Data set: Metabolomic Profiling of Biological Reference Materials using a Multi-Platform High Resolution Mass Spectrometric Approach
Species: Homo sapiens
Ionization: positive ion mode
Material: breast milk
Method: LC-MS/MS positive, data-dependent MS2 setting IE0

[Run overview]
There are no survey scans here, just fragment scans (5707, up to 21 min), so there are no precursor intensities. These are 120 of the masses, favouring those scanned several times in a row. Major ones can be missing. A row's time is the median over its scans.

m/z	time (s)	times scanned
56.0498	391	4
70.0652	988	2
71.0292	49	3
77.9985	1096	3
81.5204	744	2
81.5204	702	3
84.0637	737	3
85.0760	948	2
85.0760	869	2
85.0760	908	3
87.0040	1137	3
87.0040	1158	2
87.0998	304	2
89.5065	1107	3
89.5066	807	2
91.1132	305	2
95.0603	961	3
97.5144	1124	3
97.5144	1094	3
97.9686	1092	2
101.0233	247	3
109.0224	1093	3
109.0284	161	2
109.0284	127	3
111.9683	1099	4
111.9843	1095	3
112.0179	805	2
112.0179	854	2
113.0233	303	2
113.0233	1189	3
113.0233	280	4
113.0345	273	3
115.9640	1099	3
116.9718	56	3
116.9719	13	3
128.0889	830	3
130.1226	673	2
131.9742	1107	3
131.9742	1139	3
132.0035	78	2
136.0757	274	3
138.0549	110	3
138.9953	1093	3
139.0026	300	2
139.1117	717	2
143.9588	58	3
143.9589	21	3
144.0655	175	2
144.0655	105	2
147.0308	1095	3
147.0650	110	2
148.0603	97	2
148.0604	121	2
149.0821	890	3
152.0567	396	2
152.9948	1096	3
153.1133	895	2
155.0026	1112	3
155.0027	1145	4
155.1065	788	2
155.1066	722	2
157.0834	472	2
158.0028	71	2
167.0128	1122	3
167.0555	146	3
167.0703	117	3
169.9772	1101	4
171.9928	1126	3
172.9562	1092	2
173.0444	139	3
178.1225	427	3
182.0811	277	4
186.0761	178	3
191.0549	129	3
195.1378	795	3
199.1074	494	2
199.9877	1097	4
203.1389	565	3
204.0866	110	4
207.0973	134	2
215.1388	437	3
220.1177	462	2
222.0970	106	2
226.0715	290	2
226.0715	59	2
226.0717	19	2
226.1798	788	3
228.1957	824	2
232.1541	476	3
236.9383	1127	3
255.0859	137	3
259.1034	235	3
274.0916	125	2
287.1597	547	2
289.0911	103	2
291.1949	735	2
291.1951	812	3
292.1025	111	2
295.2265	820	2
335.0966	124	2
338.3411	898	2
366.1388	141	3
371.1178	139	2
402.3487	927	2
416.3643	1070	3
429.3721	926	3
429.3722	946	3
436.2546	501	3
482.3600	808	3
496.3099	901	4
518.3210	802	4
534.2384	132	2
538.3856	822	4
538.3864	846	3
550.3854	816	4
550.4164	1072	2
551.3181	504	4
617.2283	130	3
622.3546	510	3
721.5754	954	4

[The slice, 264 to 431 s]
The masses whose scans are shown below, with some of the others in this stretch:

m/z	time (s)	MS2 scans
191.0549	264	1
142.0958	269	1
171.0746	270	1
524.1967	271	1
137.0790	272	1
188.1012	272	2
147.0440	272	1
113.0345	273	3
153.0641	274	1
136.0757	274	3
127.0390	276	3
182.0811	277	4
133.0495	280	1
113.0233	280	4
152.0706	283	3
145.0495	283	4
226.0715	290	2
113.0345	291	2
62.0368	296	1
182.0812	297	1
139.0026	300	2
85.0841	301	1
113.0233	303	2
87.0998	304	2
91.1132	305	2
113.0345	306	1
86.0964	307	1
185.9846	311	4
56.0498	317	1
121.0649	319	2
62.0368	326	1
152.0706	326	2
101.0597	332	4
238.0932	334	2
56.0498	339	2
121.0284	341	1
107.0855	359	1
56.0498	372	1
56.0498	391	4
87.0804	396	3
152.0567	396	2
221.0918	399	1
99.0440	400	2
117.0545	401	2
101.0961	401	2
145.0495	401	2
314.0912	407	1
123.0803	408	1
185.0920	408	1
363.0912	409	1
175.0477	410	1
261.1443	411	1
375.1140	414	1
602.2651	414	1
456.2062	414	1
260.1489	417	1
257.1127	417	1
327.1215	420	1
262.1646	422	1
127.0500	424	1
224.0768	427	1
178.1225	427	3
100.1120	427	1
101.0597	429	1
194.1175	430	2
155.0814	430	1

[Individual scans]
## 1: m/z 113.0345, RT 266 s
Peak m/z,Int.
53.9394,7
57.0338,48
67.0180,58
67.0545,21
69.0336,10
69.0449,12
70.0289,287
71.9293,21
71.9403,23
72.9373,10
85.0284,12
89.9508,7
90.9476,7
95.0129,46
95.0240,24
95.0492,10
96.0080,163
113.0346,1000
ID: Level 3: C4H4N2O2 | [M+H]+ | Uracil or isomer | O=c1cc[nH]c(=O)[nH]1.
Fragment ions: m/z 69.0449 C3H5N2+ (CO2 lost); m/z 70.0289 C3H4NO+ (HNCO lost); m/z 95.0240 C4H3N2O+ (H2O lost); m/z 96.0080 C4H2NO2+ (NH3 lost); m/z 113.0346 C4H5N2O2+ (precursor)

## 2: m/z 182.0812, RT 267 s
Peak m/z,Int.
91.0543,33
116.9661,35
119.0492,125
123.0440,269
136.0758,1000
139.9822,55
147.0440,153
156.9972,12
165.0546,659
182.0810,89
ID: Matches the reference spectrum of Tyrosine. Formula C9H11NO3, ion [M+H]+, structure NC(Cc1ccc(O)cc1)C(=O)O.
Fragment ions: m/z 91.0543 C7H7+ (C2H5NO3 lost); m/z 119.0492 C8H7O+ (CH5NO2 lost); m/z 123.0440 C7H7O2+ (C2H5NO lost); m/z 136.0758 C8H10NO+ (CH2O2 lost); m/z 147.0440 C9H7O2+ (H2O + NH3 lost); m/z 165.0546 C9H9O3+ (NH3 lost); m/z 182.0810 C9H12NO3+ (precursor)

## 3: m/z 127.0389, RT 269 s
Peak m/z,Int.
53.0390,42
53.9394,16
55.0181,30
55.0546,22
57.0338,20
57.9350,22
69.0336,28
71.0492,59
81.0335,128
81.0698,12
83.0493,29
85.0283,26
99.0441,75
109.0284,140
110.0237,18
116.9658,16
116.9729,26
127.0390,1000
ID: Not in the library, but it fragments like patulin (O=C1C=C2C(=CCOC2O)O1) offset by -27.9949 = -CO. 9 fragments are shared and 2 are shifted. So [M+H]+ of C6H6O3. Treat the relationship as a lead only.
Fragment ions: m/z 53.0390 C4H5+ (C2H2O3 lost); m/z 55.0181 C3H3O+ (C3H4O2 lost); m/z 55.0546 C4H7+ (C2O3 lost); m/z 57.0338 C3H5O+ (C3H2O2 lost); m/z 71.0492 C4H7O+ (C2O2 lost); m/z 81.0335 C5H5O+ (CH2O2 lost); m/z 83.0493 C5H7O+ (CO2 lost); m/z 85.0283 C4H5O2+ (C2H2O lost); m/z 99.0441 C5H7O2+ (CO lost); m/z 109.0284 C6H5O2+ (H2O lost); m/z 127.0390 C6H7O3+ (precursor)

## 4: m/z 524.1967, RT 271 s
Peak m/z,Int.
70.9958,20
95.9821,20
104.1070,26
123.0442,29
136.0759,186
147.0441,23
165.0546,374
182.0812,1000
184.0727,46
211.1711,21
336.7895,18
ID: Formula only (level 4): ion C21H34NO14+; adduct uncertain.
Fragment ions: m/z 165.0546 C9H9O3+; m/z 182.0812 C9H12NO3+

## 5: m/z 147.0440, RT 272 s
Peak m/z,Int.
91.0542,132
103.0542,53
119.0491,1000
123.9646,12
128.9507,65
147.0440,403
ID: Composition C9H7O2+; not identified further. May be an in-source fragment. Estimated probability 1.00.
Fragment ions: m/z 91.0542 C7H7+ (C2O2 lost); m/z 103.0542 C8H7+ (CO2 lost); m/z 119.0491 C8H7O+ (CO lost); m/z 147.0440 C9H7O2+ (precursor)

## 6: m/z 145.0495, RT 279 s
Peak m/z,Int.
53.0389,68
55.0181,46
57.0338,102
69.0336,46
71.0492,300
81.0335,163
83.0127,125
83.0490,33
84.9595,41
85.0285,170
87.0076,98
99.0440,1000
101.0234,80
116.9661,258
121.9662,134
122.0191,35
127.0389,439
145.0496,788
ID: Composition C6H9O4+; not identified further. Estimated probability 1.00.
Fragment ions: m/z 53.0389 C4H5+ (C2H4O4 lost); m/z 55.0181 C3H3O+ (C3H6O3 lost); m/z 57.0338 C3H5O+ (C3H4O3 lost); m/z 69.0336 C4H5O+ (C2H4O3 lost); m/z 71.0492 C4H7O+ (C2H2O3 lost); m/z 81.0335 C5H5O+ (CH2O2 + H2O lost); m/z 83.0127 C4H3O2+ (C2H6O2 lost); m/z 85.0285 C4H5O2+ (C2H4O2 lost); m/z 87.0076 C3H3O3+ (C3H6O lost); m/z 99.0440 C5H7O2+ (CH2O2 lost); m/z 101.0234 C4H5O3+ (C2H4O lost); m/z 127.0389 C6H7O3+ (H2O lost); m/z 145.0496 C6H9O4+ (precursor)

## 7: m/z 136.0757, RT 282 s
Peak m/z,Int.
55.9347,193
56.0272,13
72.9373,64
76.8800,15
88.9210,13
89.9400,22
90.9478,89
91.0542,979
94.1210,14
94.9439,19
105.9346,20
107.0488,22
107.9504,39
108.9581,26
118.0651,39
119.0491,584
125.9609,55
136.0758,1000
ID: Composition C8H10NO+; not identified further. May be an in-source fragment. Estimated probability 1.00.
Fragment ions: m/z 91.0542 C7H7+ (CH3NO lost); m/z 119.0491 C8H7O+ (NH3 lost); m/z 136.0758 C8H10NO+ (precursor)

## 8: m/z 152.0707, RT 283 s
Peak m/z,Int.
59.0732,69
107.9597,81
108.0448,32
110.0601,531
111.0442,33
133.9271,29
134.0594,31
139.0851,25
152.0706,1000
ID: Composition C8H10NO2+; not identified further. Estimated probability 1.00.
Fragment ions: m/z 108.0448 C6H6NO+ (C2H4O lost); m/z 110.0601 C6H8NO+ (C2H2O lost); m/z 111.0442 C6H7O2+ (C2H3N lost); m/z 134.0594 C8H8NO+ (H2O lost); m/z 152.0706 C8H10NO2+ (precursor)

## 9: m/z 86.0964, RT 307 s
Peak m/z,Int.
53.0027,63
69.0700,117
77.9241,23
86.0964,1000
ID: Composition C5H12N+; not identified further. Estimated probability 1.00.
Fragment ions: m/z 69.0700 C5H9+ (NH3 lost); m/z 86.0964 C5H12N+ (precursor)

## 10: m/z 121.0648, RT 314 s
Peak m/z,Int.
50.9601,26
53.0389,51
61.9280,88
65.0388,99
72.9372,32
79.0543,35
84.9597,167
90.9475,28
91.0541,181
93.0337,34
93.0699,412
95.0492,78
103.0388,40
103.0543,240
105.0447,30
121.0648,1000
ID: Composition C8H9O+; not identified further. Estimated probability 1.00.
Fragment ions: m/z 53.0389 C4H5+ (C4H4O lost); m/z 65.0388 C5H5+ (C3H4O lost); m/z 79.0543 C6H7+ (C2H2O lost); m/z 91.0541 C7H7+ (CH2O lost); m/z 93.0337 C6H5O+ (C2H4 lost); m/z 93.0699 C7H9+ (CO lost); m/z 95.0492 C6H7O+ (C2H2 lost); m/z 103.0543 C8H7+ (H2O lost); m/z 121.0648 C8H9O+ (precursor)

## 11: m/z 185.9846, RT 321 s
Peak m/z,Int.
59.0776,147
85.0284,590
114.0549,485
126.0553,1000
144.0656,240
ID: Probably not a sample metabolite as such: iron adduct ion, FeC5H8NO3+. This scan alone may not settle the call. Estimated probability 0.89.

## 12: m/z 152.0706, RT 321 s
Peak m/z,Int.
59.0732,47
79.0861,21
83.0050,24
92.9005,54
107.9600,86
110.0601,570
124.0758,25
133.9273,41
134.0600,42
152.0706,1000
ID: Likely Acetaminophen, CC(=O)Nc1ccc(O)cc1 (C8H9NO2, [M+H]+). Estimated probability 0.72.
Fragment ions: m/z 110.0601 C6H8NO+ (C2H2O lost); m/z 124.0758 C7H10NO+ (CO lost); m/z 134.0600 C8H8NO+ (H2O lost); m/z 152.0706 C8H10NO2+ (precursor)
Possible structures for C8H9NO2 [M+H]+ (probability): Acetaminophen, CC(=O)Nc1ccc(O)cc1, p=72%; something else, p=28%

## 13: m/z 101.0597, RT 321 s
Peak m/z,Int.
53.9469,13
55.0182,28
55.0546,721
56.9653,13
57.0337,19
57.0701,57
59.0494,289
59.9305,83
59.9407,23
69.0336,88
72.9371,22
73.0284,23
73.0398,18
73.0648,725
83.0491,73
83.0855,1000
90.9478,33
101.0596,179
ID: Likely formula C5H8O2 ([M+H]+, ion C5H9O2+). Estimated probability 0.99.
Fragment ions: m/z 55.0546 C4H7+ (CH2O2 lost); m/z 57.0701 C4H9+ (CO2 lost); m/z 59.0494 C3H7O+ (C2H2O lost); m/z 69.0336 C4H5O+ (CH4O lost); m/z 73.0648 C4H9O+ (CO lost); m/z 83.0491 C5H7O+ (H2O lost); m/z 101.0596 C5H9O2+ (precursor)
Possible structures for C5H8O2 [M+H]+ (probability): Methyl methacrylate, C=C(C)C(=O)OC, p=26%; Tiglic acid, CC=C(C)C(=O)O, p=5%; something else, p=69%

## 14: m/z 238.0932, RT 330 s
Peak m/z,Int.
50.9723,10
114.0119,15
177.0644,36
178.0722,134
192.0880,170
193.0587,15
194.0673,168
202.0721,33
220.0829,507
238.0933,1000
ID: Biopterin, C9H11N5O3, [M+H]+, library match (level 2). SMILES CC(O)C(O)c1cnc2[nH]c(N)nc(=O)c2n1.
Fragment ions: m/z 178.0722 C7H8N5O+ (C2H4O2 lost); m/z 192.0880 C8H10N5O+ (CH2O2 lost); m/z 194.0673 C7H8N5O2+ (C2H4O lost); m/z 202.0721 C9H8N5O+ (2 H2O lost); m/z 220.0829 C9H10N5O2+ (H2O lost); m/z 238.0933 C9H12N5O3+ (precursor)

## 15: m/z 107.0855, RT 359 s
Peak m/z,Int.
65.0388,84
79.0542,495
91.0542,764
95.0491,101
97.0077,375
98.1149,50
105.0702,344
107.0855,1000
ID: Composition C8H11+; not identified further. Estimated probability 1.00.
Fragment ions: m/z 65.0388 C5H5+ (C3H6 lost); m/z 79.0542 C6H7+ (C2H4 lost); m/z 91.0542 C7H7+ (CH4 lost); m/z 107.0855 C8H11+ (precursor)
Possible structures for C8H12O [M+H-H2O]+ (probability): 2,5-dimethylcyclohexa-2,4-dien-1-ol, CC1=CC=C(C)C(O)C1, p=7%; 1,5-dimethylcyclohexa-2,4-dien-1-ol, CC1=CC=CC(C)(O)C1, p=6%; 1,4-dimethylcyclohexa-2,4-dien-1-ol, CC1=CCC(C)(O)C=C1, p=5%; something else, p=82%

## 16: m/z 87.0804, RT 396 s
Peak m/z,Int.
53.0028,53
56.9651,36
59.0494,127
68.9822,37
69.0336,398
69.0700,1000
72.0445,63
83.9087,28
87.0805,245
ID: Likely formula C5H10O ([M+H]+, ion C5H11O+). Estimated probability 0.93.
Fragment ions: m/z 59.0494 C3H7O+ (C2H4 lost); m/z 69.0700 C5H9+ (H2O lost); m/z 87.0805 C5H11O+ (precursor)
Possible structures for C5H10O [M+H]+ (probability): 2-methyl-3-buten-2-ol, C=CC(C)(C)O, p=20%; Cyclopentanol, OC1CCCC1, p=8%; 2-Pentanone, CCCC(C)=O, p=3%; Isovaleraldehyde, CC(C)CC=O, p=3%; 2-methylbutanal, CCC(C)C=O, p=3%; something else, p=63%

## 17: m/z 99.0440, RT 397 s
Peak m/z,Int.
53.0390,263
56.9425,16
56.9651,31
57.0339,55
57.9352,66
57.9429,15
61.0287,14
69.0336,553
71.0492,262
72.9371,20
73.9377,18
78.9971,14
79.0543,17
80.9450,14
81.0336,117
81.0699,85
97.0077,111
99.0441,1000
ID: Composition C5H7O2+; not identified further. Estimated probability 1.00.
Fragment ions: m/z 53.0390 C4H5+ (CH2O2 lost); m/z 57.0339 C3H5O+ (C2H2O lost); m/z 69.0336 C4H5O+ (CH2O lost); m/z 71.0492 C4H7O+ (CO lost); m/z 81.0336 C5H5O+ (H2O lost); m/z 99.0441 C5H7O2+ (precursor)
Possible structures for C5H6O2 [M+H]+ (probability): Furfuryl alcohol, OCc1ccco1, p=6%; 2-oxopent-3-enal, CC=CC(=O)C=O, p=6%; 2H-pyran-5-one, O=C1C=CCOC1, p=3%; something else, p=85%

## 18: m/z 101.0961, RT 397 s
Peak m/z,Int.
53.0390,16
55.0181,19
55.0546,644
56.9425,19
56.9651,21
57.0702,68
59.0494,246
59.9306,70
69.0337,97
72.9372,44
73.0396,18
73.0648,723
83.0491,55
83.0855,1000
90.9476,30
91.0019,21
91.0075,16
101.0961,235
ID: Likely formula C6H12O ([M+H]+, ion C6H13O+). Estimated probability 0.79.
Fragment ions: m/z 55.0546 C4H7+ (C2H6O lost); m/z 57.0702 C4H9+ (C2H4O lost); m/z 59.0494 C3H7O+ (C3H6 lost); m/z 73.0648 C4H9O+ (C2H4 lost); m/z 83.0855 C6H11+ (H2O lost); m/z 101.0961 C6H13O+ (precursor)

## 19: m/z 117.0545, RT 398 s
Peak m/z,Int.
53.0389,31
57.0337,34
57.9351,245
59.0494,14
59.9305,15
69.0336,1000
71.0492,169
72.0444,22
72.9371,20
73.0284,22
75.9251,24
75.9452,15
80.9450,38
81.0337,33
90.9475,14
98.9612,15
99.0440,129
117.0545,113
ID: Likely formula C5H8O3 ([M+H]+, ion C5H9O3+). Estimated probability 0.86.
Fragment ions: m/z 69.0336 C4H5O+ (CH4O2 lost); m/z 71.0492 C4H7O+ (CH2O2 lost); m/z 99.0440 C5H7O2+ (H2O lost); m/z 117.0545 C5H9O3+ (precursor)

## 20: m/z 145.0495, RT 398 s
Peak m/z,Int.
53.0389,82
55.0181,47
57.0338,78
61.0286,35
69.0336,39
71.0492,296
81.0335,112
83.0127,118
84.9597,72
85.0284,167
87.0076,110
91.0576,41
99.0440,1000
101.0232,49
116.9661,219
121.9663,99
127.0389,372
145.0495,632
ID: Composition C6H9O4+; not identified further. Estimated probability 1.00.
Fragment ions: m/z 53.0389 C4H5+ (C2H4O4 lost); m/z 55.0181 C3H3O+ (C3H6O3 lost); m/z 57.0338 C3H5O+ (C3H4O3 lost); m/z 71.0492 C4H7O+ (C2H2O3 lost); m/z 81.0335 C5H5O+ (CH2O2 + H2O lost); m/z 83.0127 C4H3O2+ (C2H6O2 lost); m/z 85.0284 C4H5O2+ (C2H4O2 lost); m/z 87.0076 C3H3O3+ (C3H6O lost); m/z 99.0440 C5H7O2+ (CH2O2 lost); m/z 101.0232 C4H5O3+ (C2H4O lost); m/z 127.0389 C6H7O3+ (H2O lost); m/z 145.0495 C6H9O4+ (precursor)

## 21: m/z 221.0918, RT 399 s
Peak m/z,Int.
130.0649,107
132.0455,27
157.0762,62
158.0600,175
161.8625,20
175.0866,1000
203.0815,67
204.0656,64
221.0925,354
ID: Likely formula C11H12N2O3 ([M+H]+, ion C11H13N2O3+). Estimated probability 0.97. Class: Indoles and derivatives.
Fragment ions: m/z 130.0649 C9H8N+ (C2H5NO3 lost); m/z 157.0762 C10H9N2+ (CH2O2 + H2O lost); m/z 158.0600 C10H8NO+ (CH5NO2 lost); m/z 175.0866 C10H11N2O+ (CH2O2 lost); m/z 203.0815 C11H11N2O2+ (H2O lost); m/z 204.0656 C11H10NO3+ (NH3 lost); m/z 221.0925 C11H13N2O3+ (precursor)
Possible structures for C11H12N2O3 [M+H]+ (probability): Oxindolylalanine, NC(CC1C(=O)Nc2ccccc21)C(=O)O, p=59%; O=C(O)C1CC2c3ccccc3NOC2N1, p=4%; 2-(3-amino-2-oxo-3,4-dihydro-1H-quinolin-4-yl)acetic acid, NC1C(=O)Nc2ccccc2C1CC(=O)O, p=4%; O=C(O)C1CC2(O)c3ccccc3NC2N1, p=3%; something else, p=30%

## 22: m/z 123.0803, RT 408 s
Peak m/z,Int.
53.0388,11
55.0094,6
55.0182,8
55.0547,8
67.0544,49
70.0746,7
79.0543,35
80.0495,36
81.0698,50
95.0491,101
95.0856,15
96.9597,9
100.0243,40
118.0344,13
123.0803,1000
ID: Likely formula C8H10O ([M+H]+, ion C8H11O+). Estimated probability 0.89.
Fragment ions: m/z 53.0388 C4H5+ (C4H6O lost); m/z 55.0182 C3H3O+ (C5H8 lost); m/z 55.0547 C4H7+ (C4H4O lost); m/z 67.0544 C5H7+ (C3H4O lost); m/z 79.0543 C6H7+ (C2H4O lost); m/z 81.0698 C6H9+ (C2H2O lost); m/z 95.0491 C6H7O+ (C2H4 lost); m/z 95.0856 C7H11+ (CO lost); m/z 123.0803 C8H11O+ (precursor)
Possible structures for C8H10O [M+H]+ (probability): 4-Ethylphenol, CCc1ccc(O)cc1, p=33%; 2-Ethylphenol, CCc1ccccc1O, p=5%; 3-Ethylphenol, CCc1cccc(O)c1, p=5%; something else, p=57%

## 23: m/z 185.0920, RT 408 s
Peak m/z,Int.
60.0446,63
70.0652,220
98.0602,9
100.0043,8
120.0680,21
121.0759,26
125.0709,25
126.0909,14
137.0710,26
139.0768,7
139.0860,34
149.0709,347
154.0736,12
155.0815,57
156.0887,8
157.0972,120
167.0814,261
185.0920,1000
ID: Likely formula C8H12N2O3 ([M+H]+, ion C8H13N2O3+). Estimated probability 0.76.
Fragment ions: m/z 60.0446 C2H6NO+ (C6H7NO2 lost); m/z 70.0652 C4H8N+ (C4H5NO3 lost); m/z 121.0759 C7H9N2+ (CH2O2 + H2O lost); m/z 125.0709 C6H9N2O+ (C2H4O2 lost); m/z 137.0710 C7H9N2O+ (CH4O2 lost); m/z 139.0860 C7H11N2O+ (CH2O2 lost); m/z 149.0709 C8H9N2O+ (2 H2O lost); m/z 155.0815 C7H11N2O2+ (CH2O lost); m/z 157.0972 C7H13N2O2+ (CO lost); m/z 167.0814 C8H11N2O2+ (H2O lost); m/z 185.0920 C8H13N2O3+ (precursor)
Possible structures for C8H12N2O3 [M+H]+ (probability): O=C1NC(CO)C(=O)N2CCCC12, p=32%; 3-[3-(hydroxymethyl)pyrazin-2-yl]propane-1,2-diol, OCc1nccnc1CC(O)CO, p=3%; something else, p=65%

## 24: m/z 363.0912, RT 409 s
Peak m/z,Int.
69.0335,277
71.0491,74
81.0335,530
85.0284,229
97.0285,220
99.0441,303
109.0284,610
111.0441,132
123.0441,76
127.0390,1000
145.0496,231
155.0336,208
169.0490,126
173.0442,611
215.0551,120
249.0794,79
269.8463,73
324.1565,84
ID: Candidate ion formulas, none certain: C14H19O11+, score 0.80. Under C14H19O11+: assigned product ions: 215.0551 C9H11O6+, 173.0442 C7H9O5+, 169.0490 C8H9O4+, 155.0336 C7H7O4+, 145.0496 C6H9O4+, 127.0390 C6H7O3+, 123.0441 C7H7O2+, 111.0441 C6H7O2+, 109.0284 C6H5O2+, 99.0441 C5H7O2+, 97.0285 C5H5O2+, 85.0284 C4H5O2+, 81.0335 C5H5O+, 71.0491 C4H7O+, 69.0335 C4H5O+.

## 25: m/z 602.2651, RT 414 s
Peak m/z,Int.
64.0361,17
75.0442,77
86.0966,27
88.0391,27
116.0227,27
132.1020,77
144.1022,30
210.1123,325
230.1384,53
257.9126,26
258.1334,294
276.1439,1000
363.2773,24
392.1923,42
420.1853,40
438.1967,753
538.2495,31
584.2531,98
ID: Composition C24H44NO16+; not identified further. Estimated probability 0.92.
Fragment ions: m/z 75.0442 C3H7O2+; m/z 132.1020 C6H14NO2+; m/z 210.1123 C11H16NO3+; m/z 230.1384 C11H20NO4+; m/z 258.1334 C12H20NO5+; m/z 276.1439 C12H22NO6+; m/z 392.1923 C17H30NO9+; m/z 438.1967 C18H32NO11+ (C6H12O5 lost); m/z 584.2531 C24H42NO15+ (H2O lost)

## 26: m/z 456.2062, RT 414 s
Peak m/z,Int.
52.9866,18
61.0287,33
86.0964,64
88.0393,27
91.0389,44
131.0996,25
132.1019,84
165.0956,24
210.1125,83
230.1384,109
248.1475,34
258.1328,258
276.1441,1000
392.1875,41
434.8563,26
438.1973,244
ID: Likely formula C18H33NO12 ([M+H]+, ion C18H34NO12+). Estimated probability 0.94.
Fragment ions: m/z 86.0964 C5H12N+; m/z 91.0389 C3H7O3+; m/z 132.1019 C6H14NO2+; m/z 210.1125 C11H16NO3+; m/z 230.1384 C11H20NO4+; m/z 258.1328 C12H20NO5+ (C6H14O7 lost); m/z 276.1441 C12H22NO6+ (C6H12O6 lost); m/z 438.1973 C18H32NO11+ (H2O lost)
Possible structures for C18H33NO12 [M+H]+ (probability): CC(C)CC(NCC1(O)OCC(O)C(OC2OC(CO)C(O)C(O)C2O)C1O)C(=O)O, p=23%; CC(C)CC(NCC1(O)OC(CO)C(OC2OC(CO)C(O)C(O)C2O)C1O)C(=O)O, p=13%; something else, p=64%

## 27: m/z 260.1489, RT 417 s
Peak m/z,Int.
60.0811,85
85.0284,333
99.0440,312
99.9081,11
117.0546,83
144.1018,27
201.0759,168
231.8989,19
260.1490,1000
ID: acylcarnitine; CAR 5:1;O; C12H21NO5; [M+H]+. Only the carbons, unsaturation and extra oxygens of the chain are known.
Fragment ions: m/z 60.0811 C3H10N+; m/z 85.0284 C4H5O2+ (C8H17NO3 lost); m/z 99.0440 C5H7O2+ (C7H15NO3 lost); m/z 117.0546 C5H9O3+ (C7H13NO2 lost); m/z 144.1018 C7H14NO2+ (C5H8O3 lost); m/z 201.0759 C9H13O5+ (C3H9N lost); m/z 260.1490 C12H22NO5+ (precursor)

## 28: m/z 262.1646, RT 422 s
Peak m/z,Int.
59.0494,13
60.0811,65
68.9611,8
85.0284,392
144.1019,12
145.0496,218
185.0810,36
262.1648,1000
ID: Lipid: CAR 5:0;O (C12H23NO5, [M+H]+).
Fragment ions: m/z 60.0811 C3H10N+; m/z 85.0284 C4H5O2+ (C8H19NO3 lost); m/z 145.0496 C6H9O4+ (C6H15NO lost); m/z 185.0810 C9H13O4+; m/z 262.1648 C12H24NO5+ (precursor)

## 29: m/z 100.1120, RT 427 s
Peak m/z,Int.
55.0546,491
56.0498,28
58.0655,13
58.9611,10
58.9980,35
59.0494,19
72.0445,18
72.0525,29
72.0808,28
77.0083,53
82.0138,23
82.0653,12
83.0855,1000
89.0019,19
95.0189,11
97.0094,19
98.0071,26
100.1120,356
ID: Composition C6H14N+; not identified further. Estimated probability 1.00.
Fragment ions: m/z 55.0546 C4H7+ (C2H7N lost); m/z 83.0855 C6H11+ (NH3 lost); m/z 100.1120 C6H14N+ (precursor)

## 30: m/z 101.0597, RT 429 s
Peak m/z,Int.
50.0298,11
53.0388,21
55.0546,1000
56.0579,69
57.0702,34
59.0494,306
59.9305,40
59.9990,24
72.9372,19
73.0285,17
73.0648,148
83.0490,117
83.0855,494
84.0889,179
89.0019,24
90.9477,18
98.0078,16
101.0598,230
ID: Likely formula C5H8O2 ([M+H]+, ion C5H9O2+). Estimated probability 0.96.
Fragment ions: m/z 55.0546 C4H7+ (CH2O2 lost); m/z 59.0494 C3H7O+ (C2H2O lost); m/z 73.0648 C4H9O+ (CO lost); m/z 83.0490 C5H7O+ (H2O lost); m/z 101.0598 C5H9O2+ (precursor)
Possible structures for C5H8O2 [M+H]+ (probability): Methyl methacrylate, C=C(C)C(=O)OC, p=25%; Tiglic acid, CC=C(C)C(=O)O, p=5%; something else, p=70%

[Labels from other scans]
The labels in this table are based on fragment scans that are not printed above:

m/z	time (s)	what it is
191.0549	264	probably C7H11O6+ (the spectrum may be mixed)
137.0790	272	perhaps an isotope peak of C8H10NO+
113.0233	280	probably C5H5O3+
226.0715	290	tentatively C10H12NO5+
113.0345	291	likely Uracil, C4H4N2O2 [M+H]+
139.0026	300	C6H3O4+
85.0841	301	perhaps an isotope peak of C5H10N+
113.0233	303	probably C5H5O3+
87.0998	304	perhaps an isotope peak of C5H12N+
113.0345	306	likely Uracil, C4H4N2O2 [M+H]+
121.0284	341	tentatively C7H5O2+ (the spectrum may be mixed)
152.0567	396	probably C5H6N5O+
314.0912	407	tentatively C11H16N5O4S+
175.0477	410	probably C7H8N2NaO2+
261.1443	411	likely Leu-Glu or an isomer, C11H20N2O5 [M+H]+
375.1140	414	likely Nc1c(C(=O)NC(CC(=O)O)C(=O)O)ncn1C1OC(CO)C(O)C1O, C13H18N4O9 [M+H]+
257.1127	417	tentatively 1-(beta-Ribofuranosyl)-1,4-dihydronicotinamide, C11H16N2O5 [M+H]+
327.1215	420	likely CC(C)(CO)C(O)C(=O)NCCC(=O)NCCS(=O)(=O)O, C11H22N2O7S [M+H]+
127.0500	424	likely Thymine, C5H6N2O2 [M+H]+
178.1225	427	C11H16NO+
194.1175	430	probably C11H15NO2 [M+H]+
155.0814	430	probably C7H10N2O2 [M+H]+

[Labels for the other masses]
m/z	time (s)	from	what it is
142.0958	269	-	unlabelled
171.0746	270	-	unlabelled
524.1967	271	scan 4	C21H34NO14+
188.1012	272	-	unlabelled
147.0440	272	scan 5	C9H7O2+
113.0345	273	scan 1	tentatively Uracil or an isomer, C4H4N2O2 [M+H]+
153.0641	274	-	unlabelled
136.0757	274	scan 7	C8H10NO+
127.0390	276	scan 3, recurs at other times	probably C6H6O3 [M+H]+ (perhaps background, or a peak's tail)
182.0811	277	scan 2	putatively Tyrosine, C9H11NO3 [M+H]+
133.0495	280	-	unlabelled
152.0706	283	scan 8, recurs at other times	C8H10NO2+ (perhaps background, or a peak's tail)
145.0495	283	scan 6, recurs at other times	C6H9O4+ (perhaps background, or a peak's tail)
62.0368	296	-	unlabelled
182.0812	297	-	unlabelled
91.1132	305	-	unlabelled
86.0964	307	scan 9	C5H12N+
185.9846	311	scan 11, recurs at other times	probably an iron adduct ion (perhaps background, or a peak's tail)
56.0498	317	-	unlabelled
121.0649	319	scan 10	C8H9O+
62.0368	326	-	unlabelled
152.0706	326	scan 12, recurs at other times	likely Acetaminophen, C8H9NO2 [M+H]+ (perhaps background, or a peak's tail)
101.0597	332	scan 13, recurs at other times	probably C5H8O2 [M+H]+ (perhaps background, or a peak's tail)
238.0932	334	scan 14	putatively Biopterin, C9H11N5O3 [M+H]+
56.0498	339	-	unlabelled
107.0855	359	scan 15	C8H11+
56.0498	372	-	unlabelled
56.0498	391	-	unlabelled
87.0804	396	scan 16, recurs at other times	probably C5H10O [M+H]+ (perhaps background, or a peak's tail)
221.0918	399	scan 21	probably C11H12N2O3 [M+H]+
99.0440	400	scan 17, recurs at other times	C5H7O2+ (perhaps background, or a peak's tail)
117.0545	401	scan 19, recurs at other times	probably C5H8O3 [M+H]+ (perhaps background, or a peak's tail)
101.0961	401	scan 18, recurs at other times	probably C6H12O [M+H]+ (perhaps background, or a peak's tail)
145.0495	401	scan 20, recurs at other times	C6H9O4+ (perhaps background, or a peak's tail)
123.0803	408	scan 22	probably C8H10O [M+H]+
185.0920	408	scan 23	probably C8H12N2O3 [M+H]+
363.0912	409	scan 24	unlabelled
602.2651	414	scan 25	C24H44NO16+
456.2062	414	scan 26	probably C18H33NO12 [M+H]+
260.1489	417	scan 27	CAR 5:1;O, C12H21NO5 [M+H]+
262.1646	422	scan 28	CAR 5:0;O, C12H23NO5 [M+H]+
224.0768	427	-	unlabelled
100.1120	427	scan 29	C6H14N+
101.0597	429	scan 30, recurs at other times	probably C5H8O2 [M+H]+ (perhaps background, or a peak's tail)